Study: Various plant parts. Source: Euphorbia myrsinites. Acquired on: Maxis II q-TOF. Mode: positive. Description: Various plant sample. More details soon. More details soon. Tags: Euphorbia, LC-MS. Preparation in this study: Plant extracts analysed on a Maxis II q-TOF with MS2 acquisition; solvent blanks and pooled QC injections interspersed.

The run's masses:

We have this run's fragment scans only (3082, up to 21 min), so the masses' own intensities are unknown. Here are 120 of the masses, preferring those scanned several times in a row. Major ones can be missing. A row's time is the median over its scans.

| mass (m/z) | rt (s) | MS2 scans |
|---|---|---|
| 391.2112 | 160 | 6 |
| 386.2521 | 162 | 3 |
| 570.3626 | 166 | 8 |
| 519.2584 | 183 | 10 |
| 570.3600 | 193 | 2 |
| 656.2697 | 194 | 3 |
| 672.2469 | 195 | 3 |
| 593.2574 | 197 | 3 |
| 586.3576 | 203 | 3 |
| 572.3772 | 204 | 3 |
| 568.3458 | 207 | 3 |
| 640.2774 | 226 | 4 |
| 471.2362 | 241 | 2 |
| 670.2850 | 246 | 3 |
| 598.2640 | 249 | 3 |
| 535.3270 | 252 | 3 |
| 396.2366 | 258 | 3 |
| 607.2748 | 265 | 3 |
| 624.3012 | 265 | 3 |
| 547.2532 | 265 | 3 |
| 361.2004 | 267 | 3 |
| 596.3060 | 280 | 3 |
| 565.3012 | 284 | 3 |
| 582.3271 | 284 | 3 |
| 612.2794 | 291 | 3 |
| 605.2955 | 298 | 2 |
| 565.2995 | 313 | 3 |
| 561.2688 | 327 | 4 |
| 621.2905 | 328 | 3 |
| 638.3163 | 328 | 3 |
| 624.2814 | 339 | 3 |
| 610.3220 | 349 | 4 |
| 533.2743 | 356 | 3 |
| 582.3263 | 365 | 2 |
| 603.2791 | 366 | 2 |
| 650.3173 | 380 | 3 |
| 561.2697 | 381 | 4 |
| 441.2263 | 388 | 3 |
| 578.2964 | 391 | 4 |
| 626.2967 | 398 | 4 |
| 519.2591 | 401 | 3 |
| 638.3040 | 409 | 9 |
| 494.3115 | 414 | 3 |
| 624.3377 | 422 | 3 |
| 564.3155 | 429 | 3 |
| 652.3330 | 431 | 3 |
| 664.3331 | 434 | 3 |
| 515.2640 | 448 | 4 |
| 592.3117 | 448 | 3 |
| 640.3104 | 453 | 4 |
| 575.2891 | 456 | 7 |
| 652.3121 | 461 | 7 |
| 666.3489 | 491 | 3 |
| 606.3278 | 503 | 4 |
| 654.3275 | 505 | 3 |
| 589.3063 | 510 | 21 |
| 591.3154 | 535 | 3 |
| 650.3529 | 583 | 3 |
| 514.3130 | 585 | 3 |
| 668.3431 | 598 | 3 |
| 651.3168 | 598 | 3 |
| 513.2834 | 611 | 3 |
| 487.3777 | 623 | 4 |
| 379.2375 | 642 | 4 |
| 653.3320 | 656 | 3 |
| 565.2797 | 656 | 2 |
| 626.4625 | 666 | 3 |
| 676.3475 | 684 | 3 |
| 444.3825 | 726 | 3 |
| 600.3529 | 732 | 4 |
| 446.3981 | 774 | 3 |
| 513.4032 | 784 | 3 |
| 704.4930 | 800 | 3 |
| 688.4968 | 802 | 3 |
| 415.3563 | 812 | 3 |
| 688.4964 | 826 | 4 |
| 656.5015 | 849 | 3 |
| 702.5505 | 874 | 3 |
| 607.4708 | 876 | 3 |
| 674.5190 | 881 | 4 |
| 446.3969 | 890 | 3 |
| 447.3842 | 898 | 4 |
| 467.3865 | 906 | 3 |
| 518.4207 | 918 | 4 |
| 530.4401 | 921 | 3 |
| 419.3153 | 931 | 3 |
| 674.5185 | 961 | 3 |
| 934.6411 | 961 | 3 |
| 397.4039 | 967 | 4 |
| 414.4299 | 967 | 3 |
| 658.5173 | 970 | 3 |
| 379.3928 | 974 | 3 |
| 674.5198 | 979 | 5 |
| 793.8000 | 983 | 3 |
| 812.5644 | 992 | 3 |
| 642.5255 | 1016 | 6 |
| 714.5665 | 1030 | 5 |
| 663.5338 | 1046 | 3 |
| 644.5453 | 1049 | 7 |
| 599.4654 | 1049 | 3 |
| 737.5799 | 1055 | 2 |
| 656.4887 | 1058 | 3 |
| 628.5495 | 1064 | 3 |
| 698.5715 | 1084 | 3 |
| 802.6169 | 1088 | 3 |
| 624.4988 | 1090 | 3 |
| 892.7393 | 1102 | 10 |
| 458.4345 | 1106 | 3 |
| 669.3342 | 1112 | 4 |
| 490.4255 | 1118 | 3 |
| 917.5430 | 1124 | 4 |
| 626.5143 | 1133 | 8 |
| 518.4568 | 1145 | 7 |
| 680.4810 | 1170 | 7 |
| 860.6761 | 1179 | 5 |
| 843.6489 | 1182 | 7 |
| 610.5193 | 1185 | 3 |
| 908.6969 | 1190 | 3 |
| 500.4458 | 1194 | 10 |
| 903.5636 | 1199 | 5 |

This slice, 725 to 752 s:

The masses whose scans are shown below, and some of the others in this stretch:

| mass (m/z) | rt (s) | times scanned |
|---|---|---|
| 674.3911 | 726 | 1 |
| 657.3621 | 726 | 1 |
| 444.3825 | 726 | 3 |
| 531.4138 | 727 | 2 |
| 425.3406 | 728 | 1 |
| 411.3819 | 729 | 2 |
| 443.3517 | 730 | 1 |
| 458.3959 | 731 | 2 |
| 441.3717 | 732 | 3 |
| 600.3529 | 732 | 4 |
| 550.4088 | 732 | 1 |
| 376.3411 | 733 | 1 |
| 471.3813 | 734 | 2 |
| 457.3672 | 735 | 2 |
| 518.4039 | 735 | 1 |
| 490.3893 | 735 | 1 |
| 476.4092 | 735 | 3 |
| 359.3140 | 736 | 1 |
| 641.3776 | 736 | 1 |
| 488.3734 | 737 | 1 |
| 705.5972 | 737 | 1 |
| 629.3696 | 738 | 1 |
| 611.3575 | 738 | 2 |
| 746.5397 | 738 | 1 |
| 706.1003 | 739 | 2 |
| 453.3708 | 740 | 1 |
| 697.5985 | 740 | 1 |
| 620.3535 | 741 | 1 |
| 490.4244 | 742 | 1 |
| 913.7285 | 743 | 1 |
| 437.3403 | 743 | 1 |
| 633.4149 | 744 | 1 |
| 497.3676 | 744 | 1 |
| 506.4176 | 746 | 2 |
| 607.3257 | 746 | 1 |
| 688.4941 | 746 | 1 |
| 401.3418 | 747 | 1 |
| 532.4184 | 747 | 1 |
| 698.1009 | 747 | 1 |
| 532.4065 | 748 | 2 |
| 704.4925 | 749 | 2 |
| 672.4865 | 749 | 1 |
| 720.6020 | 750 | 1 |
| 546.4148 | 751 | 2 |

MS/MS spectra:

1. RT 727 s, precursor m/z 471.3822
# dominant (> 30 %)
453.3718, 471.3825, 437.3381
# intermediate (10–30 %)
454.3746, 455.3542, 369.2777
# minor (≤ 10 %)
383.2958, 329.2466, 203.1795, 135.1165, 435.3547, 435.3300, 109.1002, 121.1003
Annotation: Likely formula C31H50O3 ([M+H]+, ion C31H51O3+).
Peak formulas, by exact mass:
- 471.3825 C31H51O3+ (precursor)
- 453.3718 C31H49O2+ (H2O lost)
- 437.3381 C30H45O2+
- 369.2777 C25H37O2+ (C6H14O lost)
- 329.2466 C22H33O2+ (C9H18O lost)
- 203.1795 C15H23+
- 135.1165 C10H15+
- 109.1002 C8H13+

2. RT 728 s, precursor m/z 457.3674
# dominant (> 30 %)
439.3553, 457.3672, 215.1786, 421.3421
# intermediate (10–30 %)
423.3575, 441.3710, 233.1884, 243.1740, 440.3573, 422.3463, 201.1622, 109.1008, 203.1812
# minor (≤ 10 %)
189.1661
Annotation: The ion is C30H49O3+.
Peak formulas, by exact mass:
- 457.3672 C30H49O3+ (precursor)
- 439.3553 C30H47O2+ (H2O lost)
- 421.3421 C30H45O+ (2 H2O lost)
- 243.1740 C17H23O+
- 233.1884 C16H25O+
- 215.1786 C16H23+
- 201.1622 C15H21+
- 109.1008 C8H13+

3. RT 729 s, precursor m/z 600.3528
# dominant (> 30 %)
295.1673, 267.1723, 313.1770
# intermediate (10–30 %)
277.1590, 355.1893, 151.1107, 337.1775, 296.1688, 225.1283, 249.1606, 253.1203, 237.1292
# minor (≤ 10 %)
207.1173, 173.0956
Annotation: Likely formula C34H46O8 ([M+NH4]+, ion C34H50NO8+). Class: Prenol lipids.
Peak formulas, by exact mass:
- 355.1893 C22H27O4+
- 337.1775 C22H25O3+
- 313.1770 C20H25O3+
- 295.1673 C20H23O2+
- 277.1590 C20H21O+
- 267.1723 C19H23O+
- 253.1203 C17H17O2+
- 173.0956 C12H13O+
- 151.1107 C10H15O+

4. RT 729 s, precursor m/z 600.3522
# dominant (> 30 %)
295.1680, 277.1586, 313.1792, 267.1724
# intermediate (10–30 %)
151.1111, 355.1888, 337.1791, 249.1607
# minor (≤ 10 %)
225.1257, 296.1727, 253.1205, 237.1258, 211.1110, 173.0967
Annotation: Likely formula C34H46O8 ([M+NH4]+, ion C34H50NO8+).
Peak formulas, by exact mass:
- 355.1888 C22H27O4+
- 337.1791 C22H25O3+
- 313.1792 C20H25O3+
- 295.1680 C20H23O2+
- 277.1586 C20H21O+
- 267.1724 C19H23O+
- 253.1205 C17H17O2+
- 237.1258 C17H17O+
- 225.1257 C16H17O+
- 211.1110 C15H15O+
- 151.1111 C10H15O+

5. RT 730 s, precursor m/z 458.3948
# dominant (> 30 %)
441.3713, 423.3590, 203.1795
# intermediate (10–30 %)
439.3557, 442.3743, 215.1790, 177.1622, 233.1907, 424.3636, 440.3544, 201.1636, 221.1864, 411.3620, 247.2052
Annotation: Likely formula C30H48O2 ([M+NH4]+, ion C30H52NO2+).
Peak formulas, by exact mass:
- 441.3713 C30H49O2+ (NH3 lost)
- 423.3590 C30H47O+ (H2O + NH3 lost)
- 411.3620 C29H47O+ (CH5NO lost)
- 247.2052 C17H27O+
- 215.1790 C16H23+
- 203.1795 C15H23+
- 201.1636 C15H21+
- 177.1622 C13H21+

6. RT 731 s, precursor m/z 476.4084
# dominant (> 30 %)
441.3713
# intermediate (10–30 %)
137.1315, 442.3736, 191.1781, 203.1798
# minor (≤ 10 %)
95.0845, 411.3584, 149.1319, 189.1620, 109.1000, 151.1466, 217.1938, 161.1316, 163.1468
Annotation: The ion is C30H54NO3+.
Peak formulas, by exact mass:
- 441.3713 C30H49O2+ (H2O + NH3 lost)
- 411.3584 C29H47O+
- 217.1938 C16H25+
- 191.1781 C14H23+
- 189.1620 C14H21+
- 163.1468 C12H19+
- 151.1466 C11H19+
- 137.1315 C10H17+
- 109.1000 C8H13+
- 95.0845 C7H11+

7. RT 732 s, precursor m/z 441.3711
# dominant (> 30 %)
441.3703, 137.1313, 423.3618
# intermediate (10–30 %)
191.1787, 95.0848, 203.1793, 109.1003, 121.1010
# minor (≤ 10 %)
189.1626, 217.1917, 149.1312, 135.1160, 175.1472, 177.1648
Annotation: The ion is C30H49O2+.
Peak formulas, by exact mass:
- 441.3703 C30H49O2+ (precursor)
- 423.3618 C30H47O+ (H2O lost)
- 203.1793 C15H23+
- 191.1787 C14H23+
- 189.1626 C14H21+
- 175.1472 C13H19+
- 137.1313 C10H17+
- 135.1160 C10H15+
- 109.1003 C8H13+
- 95.0848 C7H11+

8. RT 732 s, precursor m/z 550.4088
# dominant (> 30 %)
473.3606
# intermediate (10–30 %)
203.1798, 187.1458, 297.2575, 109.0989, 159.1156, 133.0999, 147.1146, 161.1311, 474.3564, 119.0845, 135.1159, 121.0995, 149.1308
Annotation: Level 3: related to the [M+NH4]+ ion of 2a-Acetoxy-3,22-stictandione, CC(=O)OC1CC2(C)C(CCC3(C)C2CCC2C4(C)CCC(C)(C)C(=O)C4CCC23C)C(C)(C)C1=O, with +H2O2 (+34.0055 Da). Formula C32H52O6, [M+NH4]+. The formula is firmer than the structure.
Peak formulas, by exact mass:
- 473.3606 C30H49O4+ (C2H7NO2 lost)
- 159.1156 C12H15+
- 135.1159 C10H15+
- 119.0845 C9H11+

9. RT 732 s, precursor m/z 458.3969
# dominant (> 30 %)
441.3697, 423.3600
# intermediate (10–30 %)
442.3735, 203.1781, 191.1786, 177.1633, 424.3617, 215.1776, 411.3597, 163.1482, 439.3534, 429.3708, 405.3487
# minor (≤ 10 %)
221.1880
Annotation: Likely formula C30H48O2 ([M+NH4]+, ion C30H52NO2+).
Peak formulas, by exact mass:
- 441.3697 C30H49O2+ (NH3 lost)
- 429.3708 C29H49O2+ (CH3N lost)
- 423.3600 C30H47O+ (H2O + NH3 lost)
- 411.3597 C29H47O+ (CH5NO lost)
- 405.3487 C30H45+ (2 H2O + NH3 lost)
- 221.1880 C15H25O+
- 215.1776 C16H23+
- 203.1781 C15H23+
- 191.1786 C14H23+
- 177.1633 C13H21+
- 163.1482 C12H19+

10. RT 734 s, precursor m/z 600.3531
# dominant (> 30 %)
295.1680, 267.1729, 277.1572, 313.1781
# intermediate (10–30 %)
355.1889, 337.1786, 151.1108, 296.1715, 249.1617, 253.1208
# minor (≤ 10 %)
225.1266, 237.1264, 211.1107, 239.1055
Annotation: Likely formula C34H46O8 ([M+NH4]+, ion C34H50NO8+).
Peak formulas, by exact mass:
- 355.1889 C22H27O4+
- 337.1786 C22H25O3+
- 313.1781 C20H25O3+
- 295.1680 C20H23O2+
- 277.1572 C20H21O+
- 267.1729 C19H23O+
- 253.1208 C17H17O2+
- 249.1617 C19H21+
- 239.1055 C16H15O2+
- 237.1264 C17H17O+
- 225.1266 C16H17O+
- 211.1107 C15H15O+
- 151.1108 C10H15O+

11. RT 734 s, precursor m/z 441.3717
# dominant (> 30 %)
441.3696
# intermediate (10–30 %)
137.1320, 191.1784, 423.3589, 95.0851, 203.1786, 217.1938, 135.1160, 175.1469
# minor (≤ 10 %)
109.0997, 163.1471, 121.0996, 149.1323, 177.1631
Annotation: The ion is C30H49O2+. Class: Prenol lipids.
Peak formulas, by exact mass:
- 441.3696 C30H49O2+ (precursor)
- 423.3589 C30H47O+ (H2O lost)
- 217.1938 C16H25+
- 203.1786 C15H23+
- 191.1784 C14H23+
- 177.1631 C13H21+
- 175.1469 C13H19+
- 163.1471 C12H19+
- 137.1320 C10H17+
- 135.1160 C10H15+
- 109.0997 C8H13+
- 95.0851 C7H11+

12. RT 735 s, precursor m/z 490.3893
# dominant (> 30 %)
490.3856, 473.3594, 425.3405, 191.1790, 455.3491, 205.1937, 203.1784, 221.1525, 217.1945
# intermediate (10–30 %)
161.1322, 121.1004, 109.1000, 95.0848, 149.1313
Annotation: The ion is C30H52NO4+.
Peak formulas, by exact mass:
- 490.3856 C30H52NO4+ (precursor)
- 473.3594 C30H49O4+ (NH3 lost)
- 455.3491 C30H47O3+ (H2O + NH3 lost)
- 425.3405 C29H45O2+
- 221.1525 C14H21O2+
- 217.1945 C16H25+
- 205.1937 C15H25+
- 203.1784 C15H23+
- 191.1790 C14H23+
- 109.1000 C8H13+
- 95.0848 C7H11+

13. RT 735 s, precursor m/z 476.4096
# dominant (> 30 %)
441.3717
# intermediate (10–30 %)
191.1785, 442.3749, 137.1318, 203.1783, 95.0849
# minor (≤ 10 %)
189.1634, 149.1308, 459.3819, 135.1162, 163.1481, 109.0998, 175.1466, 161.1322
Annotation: The ion is C30H54NO3+.
Peak formulas, by exact mass:
- 459.3819 C30H51O3+ (NH3 lost)
- 441.3717 C30H49O2+ (H2O + NH3 lost)
- 203.1783 C15H23+
- 191.1785 C14H23+
- 189.1634 C14H21+
- 175.1466 C13H19+
- 163.1481 C12H19+
- 137.1318 C10H17+
- 135.1162 C10H15+
- 109.0998 C8H13+
- 95.0849 C7H11+

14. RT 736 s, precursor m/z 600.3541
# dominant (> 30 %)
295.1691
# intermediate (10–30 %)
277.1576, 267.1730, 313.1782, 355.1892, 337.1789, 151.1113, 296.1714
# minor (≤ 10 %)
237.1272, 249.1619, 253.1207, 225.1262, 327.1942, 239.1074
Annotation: Likely formula C34H46O8 ([M+NH4]+, ion C34H50NO8+). Class: Prenol lipids.
Peak formulas, by exact mass:
- 355.1892 C22H27O4+
- 337.1789 C22H25O3+
- 327.1942 C21H27O3+
- 313.1782 C20H25O3+
- 295.1691 C20H23O2+
- 277.1576 C20H21O+
- 267.1730 C19H23O+
- 253.1207 C17H17O2+
- 249.1619 C19H21+
- 237.1272 C17H17O+
- 225.1262 C16H17O+
- 151.1113 C10H15O+

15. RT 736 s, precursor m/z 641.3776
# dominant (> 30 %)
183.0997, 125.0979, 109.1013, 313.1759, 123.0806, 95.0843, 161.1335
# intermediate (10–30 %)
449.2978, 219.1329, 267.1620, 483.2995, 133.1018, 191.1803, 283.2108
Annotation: The ion is C36H53N2O8+. Another ion of the same compound would help confirm this.
Peak formulas, by exact mass:
- 449.2978 C25H41N2O5+ (C11H12O3 lost)
- 313.1759 C15H25N2O5+
- 267.1620 C18H21NO+•
- 219.1329 C9H19N2O4+
- 183.0997 C10H15O3+
- 123.0806 C8H11O+
- 109.1013 C8H13+
- 95.0843 C7H11+

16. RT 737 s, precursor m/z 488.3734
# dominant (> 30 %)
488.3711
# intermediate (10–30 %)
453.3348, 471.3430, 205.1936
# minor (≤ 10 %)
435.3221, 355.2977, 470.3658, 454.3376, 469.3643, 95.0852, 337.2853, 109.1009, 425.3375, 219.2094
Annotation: The ion is C30H50NO4+.
Peak formulas, by exact mass:
- 488.3711 C30H50NO4+ (precursor)
- 471.3430 C30H47O4+ (NH3 lost)
- 453.3348 C30H45O3+ (H2O + NH3 lost)
- 435.3221 C30H43O2+ (2 H2O + NH3 lost)
- 425.3375 C29H45O2+ (CH5NO2 lost)
- 355.2977 C25H39O+ (C5H11NO3 lost)
- 337.2853 C25H37+ (C5H13NO4 lost)
- 219.2094 C16H27+
- 205.1936 C15H25+
- 109.1009 C8H13+
- 95.0852 C7H11+

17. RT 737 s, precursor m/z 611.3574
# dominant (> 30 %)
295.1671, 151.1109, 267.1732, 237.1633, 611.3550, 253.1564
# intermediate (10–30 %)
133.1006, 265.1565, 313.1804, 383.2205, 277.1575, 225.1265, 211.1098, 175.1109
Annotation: The ion is C36H51O8+.
Peak formulas, by exact mass:
- 611.3550 C36H51O8+ (precursor)
- 383.2205 C24H31O4+
- 295.1671 C20H23O2+
- 277.1575 C20H21O+
- 267.1732 C19H23O+
- 265.1565 C19H21O+
- 253.1564 C18H21O+
- 237.1633 C18H21+
- 225.1265 C16H17O+
- 211.1098 C15H15O+
- 175.1109 C12H15O+
- 151.1109 C10H15O+

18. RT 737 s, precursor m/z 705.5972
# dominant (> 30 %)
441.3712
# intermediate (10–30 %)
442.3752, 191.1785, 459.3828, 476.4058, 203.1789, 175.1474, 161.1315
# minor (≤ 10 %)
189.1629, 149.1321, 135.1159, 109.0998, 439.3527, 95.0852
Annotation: By mass alone: 135.1159 C10H15+, 109.0998 C8H13+, 95.0852 C7H11+. Formula: undetermined. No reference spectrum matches.

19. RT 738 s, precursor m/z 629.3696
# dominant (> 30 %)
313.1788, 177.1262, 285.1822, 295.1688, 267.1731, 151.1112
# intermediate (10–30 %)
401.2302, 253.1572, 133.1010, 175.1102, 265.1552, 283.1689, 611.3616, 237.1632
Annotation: By mass alone: 151.1112 C10H15O+. Ranked ion formulas (unconfirmed): C33H59O7P2+, score 0.46; C35H54N2O6P+, score 0.08. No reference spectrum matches.

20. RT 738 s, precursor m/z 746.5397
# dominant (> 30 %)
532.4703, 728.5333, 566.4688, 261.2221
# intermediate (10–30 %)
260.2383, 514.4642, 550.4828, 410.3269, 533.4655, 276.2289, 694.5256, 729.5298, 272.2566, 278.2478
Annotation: Likely formula C40H75NO11 ([M+H]+, ion C40H76NO11+).
Peak formulas, by exact mass:
- 566.4688 C38H62O3+•
- 550.4828 C34H64NO4+ (C6H12O7 lost)
- 532.4703 C34H62NO3+
- 410.3269 C24H44NO4+
- 278.2478 C18H32NO+
- 272.2566 C16H34NO2+

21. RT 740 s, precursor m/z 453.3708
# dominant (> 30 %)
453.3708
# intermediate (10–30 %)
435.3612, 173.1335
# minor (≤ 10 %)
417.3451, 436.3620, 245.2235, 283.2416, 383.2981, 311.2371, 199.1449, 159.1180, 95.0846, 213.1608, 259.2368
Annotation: Best ion formula, uncertain: C31H49O2+.

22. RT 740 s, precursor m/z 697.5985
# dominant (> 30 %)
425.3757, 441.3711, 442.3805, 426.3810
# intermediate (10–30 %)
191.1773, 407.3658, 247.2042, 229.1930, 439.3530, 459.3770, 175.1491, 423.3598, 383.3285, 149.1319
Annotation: Formula: undetermined. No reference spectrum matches.

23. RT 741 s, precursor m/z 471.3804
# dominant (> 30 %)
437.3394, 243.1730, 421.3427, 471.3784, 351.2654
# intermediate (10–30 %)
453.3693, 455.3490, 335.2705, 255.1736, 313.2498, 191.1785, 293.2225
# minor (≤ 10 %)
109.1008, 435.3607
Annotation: Best ion formula, uncertain: C31H51O3+.
Peak formulas, by exact mass:
- 471.3784 C31H51O3+ (precursor)
- 455.3490 C30H47O3+ (CH4 lost)
- 453.3693 C31H49O2+ (H2O lost)
- 437.3394 C30H45O2+
- 435.3607 C31H47O+ (2 H2O lost)
- 421.3427 C30H45O+
- 313.2498 C22H33O+ (C9H18O2 lost)
- 255.1736 C18H23O+
- 243.1730 C17H23O+
- 191.1785 C14H23+
- 109.1008 C8H13+

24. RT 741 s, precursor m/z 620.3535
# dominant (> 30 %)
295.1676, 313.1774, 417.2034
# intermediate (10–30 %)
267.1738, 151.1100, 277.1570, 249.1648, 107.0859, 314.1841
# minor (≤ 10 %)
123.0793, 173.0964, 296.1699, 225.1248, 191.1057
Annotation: By mass alone: 107.0859 C8H11+. Formula: undetermined. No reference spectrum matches.

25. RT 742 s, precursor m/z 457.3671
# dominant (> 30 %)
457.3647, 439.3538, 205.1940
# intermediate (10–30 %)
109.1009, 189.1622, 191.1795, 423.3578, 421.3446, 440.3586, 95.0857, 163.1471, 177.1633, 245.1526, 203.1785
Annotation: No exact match. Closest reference: Protopanaxadiol, CC(C)=CCCC(C)(O)C1CCC2(C)C1C(O)CC1C3(C)CCC(O)C(C)(C)C3CCC12C ([M+H-H2O]+ 443.3884), shifted by +13.9793 (+O -H2). Ion formula C30H49O3+. The scaffold is a hypothesis.
Peak formulas, by exact mass:
- 457.3647 C30H49O3+ (precursor)
- 439.3538 C30H47O2+ (H2O lost)
- 421.3446 C30H45O+ (2 H2O lost)
- 205.1940 C15H25+
- 203.1785 C15H23+
- 191.1795 C14H23+
- 189.1622 C14H21+
- 177.1633 C13H21+
- 163.1471 C12H19+
- 109.1009 C8H13+
- 95.0857 C7H11+

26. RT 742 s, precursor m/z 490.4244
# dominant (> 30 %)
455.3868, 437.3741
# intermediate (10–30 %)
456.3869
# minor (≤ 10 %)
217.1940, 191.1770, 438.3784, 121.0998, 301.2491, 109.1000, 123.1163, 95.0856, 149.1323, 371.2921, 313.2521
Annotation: Likely formula C31H52O3 ([M+NH4]+, ion C31H56NO3+).
Peak formulas, by exact mass:
- 455.3868 C31H51O2+ (H2O + NH3 lost)
- 437.3741 C31H49O+ (2 H2O + NH3 lost)
- 217.1940 C16H25+
- 123.1163 C9H15+
- 109.1000 C8H13+
- 95.0856 C7H11+

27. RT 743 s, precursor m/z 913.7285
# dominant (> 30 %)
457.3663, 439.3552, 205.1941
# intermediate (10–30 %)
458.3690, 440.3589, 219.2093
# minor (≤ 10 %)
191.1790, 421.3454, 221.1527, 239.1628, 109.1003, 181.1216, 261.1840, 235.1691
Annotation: Best ion formula, uncertain: C60H97O6+.
Peak formulas, by exact mass:
- 457.3663 C30H49O3+
- 439.3552 C30H47O2+
- 421.3454 C30H45O+
- 261.1840 C17H25O2+
- 239.1628 C14H23O3+
- 235.1691 C15H23O2+
- 221.1527 C14H21O2+
- 219.2093 C16H27+
- 205.1941 C15H25+
- 191.1790 C14H23+
- 181.1216 C11H17O2+
- 109.1003 C8H13+

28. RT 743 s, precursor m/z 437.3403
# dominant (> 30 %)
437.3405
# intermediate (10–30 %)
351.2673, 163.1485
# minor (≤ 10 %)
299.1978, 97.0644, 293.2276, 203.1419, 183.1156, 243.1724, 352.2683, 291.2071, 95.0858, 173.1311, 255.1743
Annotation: The ion is C30H45O2+.
Peak formulas, by exact mass:
- 437.3405 C30H45O2+ (precursor)
- 351.2673 C25H35O+ (C5H10O lost)
- 299.1978 C20H27O2+ (C10H18 lost)
- 255.1743 C18H23O+ (C12H22O lost)
- 243.1724 C17H23O+ (C13H22O lost)
- 203.1419 C14H19O+
- 183.1156 C14H15+
- 173.1311 C13H17+
- 97.0644 C6H9O+
- 95.0858 C7H11+

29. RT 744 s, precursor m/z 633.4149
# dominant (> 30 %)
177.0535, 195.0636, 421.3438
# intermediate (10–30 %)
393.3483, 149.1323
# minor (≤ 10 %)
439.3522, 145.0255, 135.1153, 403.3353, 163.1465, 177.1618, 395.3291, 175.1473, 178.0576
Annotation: Likely formula C40H56O6 ([M+H]+, ion C40H57O6+).
Structure candidates for C40H56O6 [M+H]+, most likely first:
- 0.15 3beta-E-feruloylbetulinic acid, C=C(C)C1CCC2(C(=O)O)CCC3(C)C(CCC4C5(C)CCC(OC(=O)C=Cc6ccc(O)c(OC)c6)C(C)(C)C5CCC43C)C12
- 0.85 something else
Peak formulas, by exact mass:
- 421.3438 C30H45O+
- 403.3353 C30H43+
- 395.3291 C28H43O+
- 393.3483 C29H45+
- 195.0636 C10H11O4+
- 177.0535 C10H9O3+
- 175.1473 C13H19+
- 163.1465 C12H19+
- 135.1153 C10H15+

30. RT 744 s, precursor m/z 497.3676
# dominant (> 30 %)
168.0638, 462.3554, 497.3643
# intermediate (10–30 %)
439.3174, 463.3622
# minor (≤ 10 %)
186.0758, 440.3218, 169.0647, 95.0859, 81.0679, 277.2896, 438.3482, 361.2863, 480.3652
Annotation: By mass alone: 95.0859 C7H11+. Ranked ion formulas (unconfirmed): C24H54N2O6P+, score 0.19. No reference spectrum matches.

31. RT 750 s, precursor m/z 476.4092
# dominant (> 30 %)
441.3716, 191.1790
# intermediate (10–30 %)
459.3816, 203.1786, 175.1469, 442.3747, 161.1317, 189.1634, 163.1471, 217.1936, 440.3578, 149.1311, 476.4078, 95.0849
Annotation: The ion is C30H54NO3+.
Peak formulas, by exact mass:
- 476.4078 C30H54NO3+ (precursor)
- 459.3816 C30H51O3+ (NH3 lost)
- 441.3716 C30H49O2+ (H2O + NH3 lost)
- 217.1936 C16H25+
- 203.1786 C15H23+
- 191.1790 C14H23+
- 189.1634 C14H21+
- 175.1469 C13H19+
- 163.1471 C12H19+
- 95.0849 C7H11+

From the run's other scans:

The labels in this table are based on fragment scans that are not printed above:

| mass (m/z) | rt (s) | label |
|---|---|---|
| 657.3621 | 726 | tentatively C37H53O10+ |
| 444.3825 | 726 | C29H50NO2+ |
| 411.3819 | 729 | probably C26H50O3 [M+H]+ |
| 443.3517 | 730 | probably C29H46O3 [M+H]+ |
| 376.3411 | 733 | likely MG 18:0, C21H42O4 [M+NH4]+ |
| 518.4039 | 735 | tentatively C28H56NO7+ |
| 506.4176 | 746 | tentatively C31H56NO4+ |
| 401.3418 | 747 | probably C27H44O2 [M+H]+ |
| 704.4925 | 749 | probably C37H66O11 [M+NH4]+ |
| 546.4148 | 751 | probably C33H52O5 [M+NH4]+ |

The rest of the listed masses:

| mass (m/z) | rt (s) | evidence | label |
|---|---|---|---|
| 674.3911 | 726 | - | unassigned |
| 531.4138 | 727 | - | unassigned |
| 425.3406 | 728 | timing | probably [M+H-H2O]+ of the molecule that gives 443.3517 (C29H46O3) |
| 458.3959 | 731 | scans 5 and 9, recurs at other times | probably C30H48O2 [M+NH4]+ (perhaps background, or a peak's tail) |
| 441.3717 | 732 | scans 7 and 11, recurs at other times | C30H49O2+ (perhaps background, or a peak's tail) |
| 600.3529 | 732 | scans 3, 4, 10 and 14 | probably C34H46O8 [M+NH4]+ |
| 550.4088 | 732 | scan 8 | probably C32H52O6 [M+NH4]+ |
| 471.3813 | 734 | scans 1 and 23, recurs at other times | probably C31H50O3 [M+H]+ (perhaps background, or a peak's tail) |
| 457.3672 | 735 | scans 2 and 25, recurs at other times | C30H49O3+ (perhaps background, or a peak's tail) |
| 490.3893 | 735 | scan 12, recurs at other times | C30H52NO4+ (perhaps background, or a peak's tail) |
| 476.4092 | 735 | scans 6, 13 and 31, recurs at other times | C30H54NO3+ (perhaps background, or a peak's tail) |
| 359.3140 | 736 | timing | probably [M+H]+ of the molecule that gives 376.3411 (likely MG 18:0) |
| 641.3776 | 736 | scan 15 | probably C36H53N2O8+ |
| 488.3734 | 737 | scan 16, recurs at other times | C30H50NO4+ (perhaps background, or a peak's tail) |
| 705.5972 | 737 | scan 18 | unassigned |
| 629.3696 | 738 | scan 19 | unassigned |
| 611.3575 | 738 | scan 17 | C36H51O8+ |
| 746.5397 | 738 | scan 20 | probably C40H75NO11 [M+H]+ |
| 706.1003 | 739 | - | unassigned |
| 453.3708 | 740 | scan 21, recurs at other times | tentatively C31H49O2+ (perhaps background, or a peak's tail) |
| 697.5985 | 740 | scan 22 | unassigned |
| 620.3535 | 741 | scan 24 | unassigned |
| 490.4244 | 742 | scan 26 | probably C31H52O3 [M+NH4]+ |
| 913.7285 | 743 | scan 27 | tentatively C60H97O6+ |
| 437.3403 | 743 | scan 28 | C30H45O2+ |
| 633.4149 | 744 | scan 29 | probably C40H56O6 [M+H]+ |
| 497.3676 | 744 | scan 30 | unassigned |
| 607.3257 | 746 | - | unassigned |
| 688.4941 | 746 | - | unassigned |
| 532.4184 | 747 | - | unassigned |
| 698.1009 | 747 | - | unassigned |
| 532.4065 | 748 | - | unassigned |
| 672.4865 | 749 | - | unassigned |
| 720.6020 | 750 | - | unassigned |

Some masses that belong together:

- At 730 s, 2 masses probably come from one molecule, C29H46O3: 443.3517 [M+H]+ and 425.3406 [M+H-H2O]+.
- At 733 s, 2 masses probably come from one molecule, likely MG 18:0 (C21H42O4): 376.3411 [M+NH4]+ and 359.3140 [M+H]+.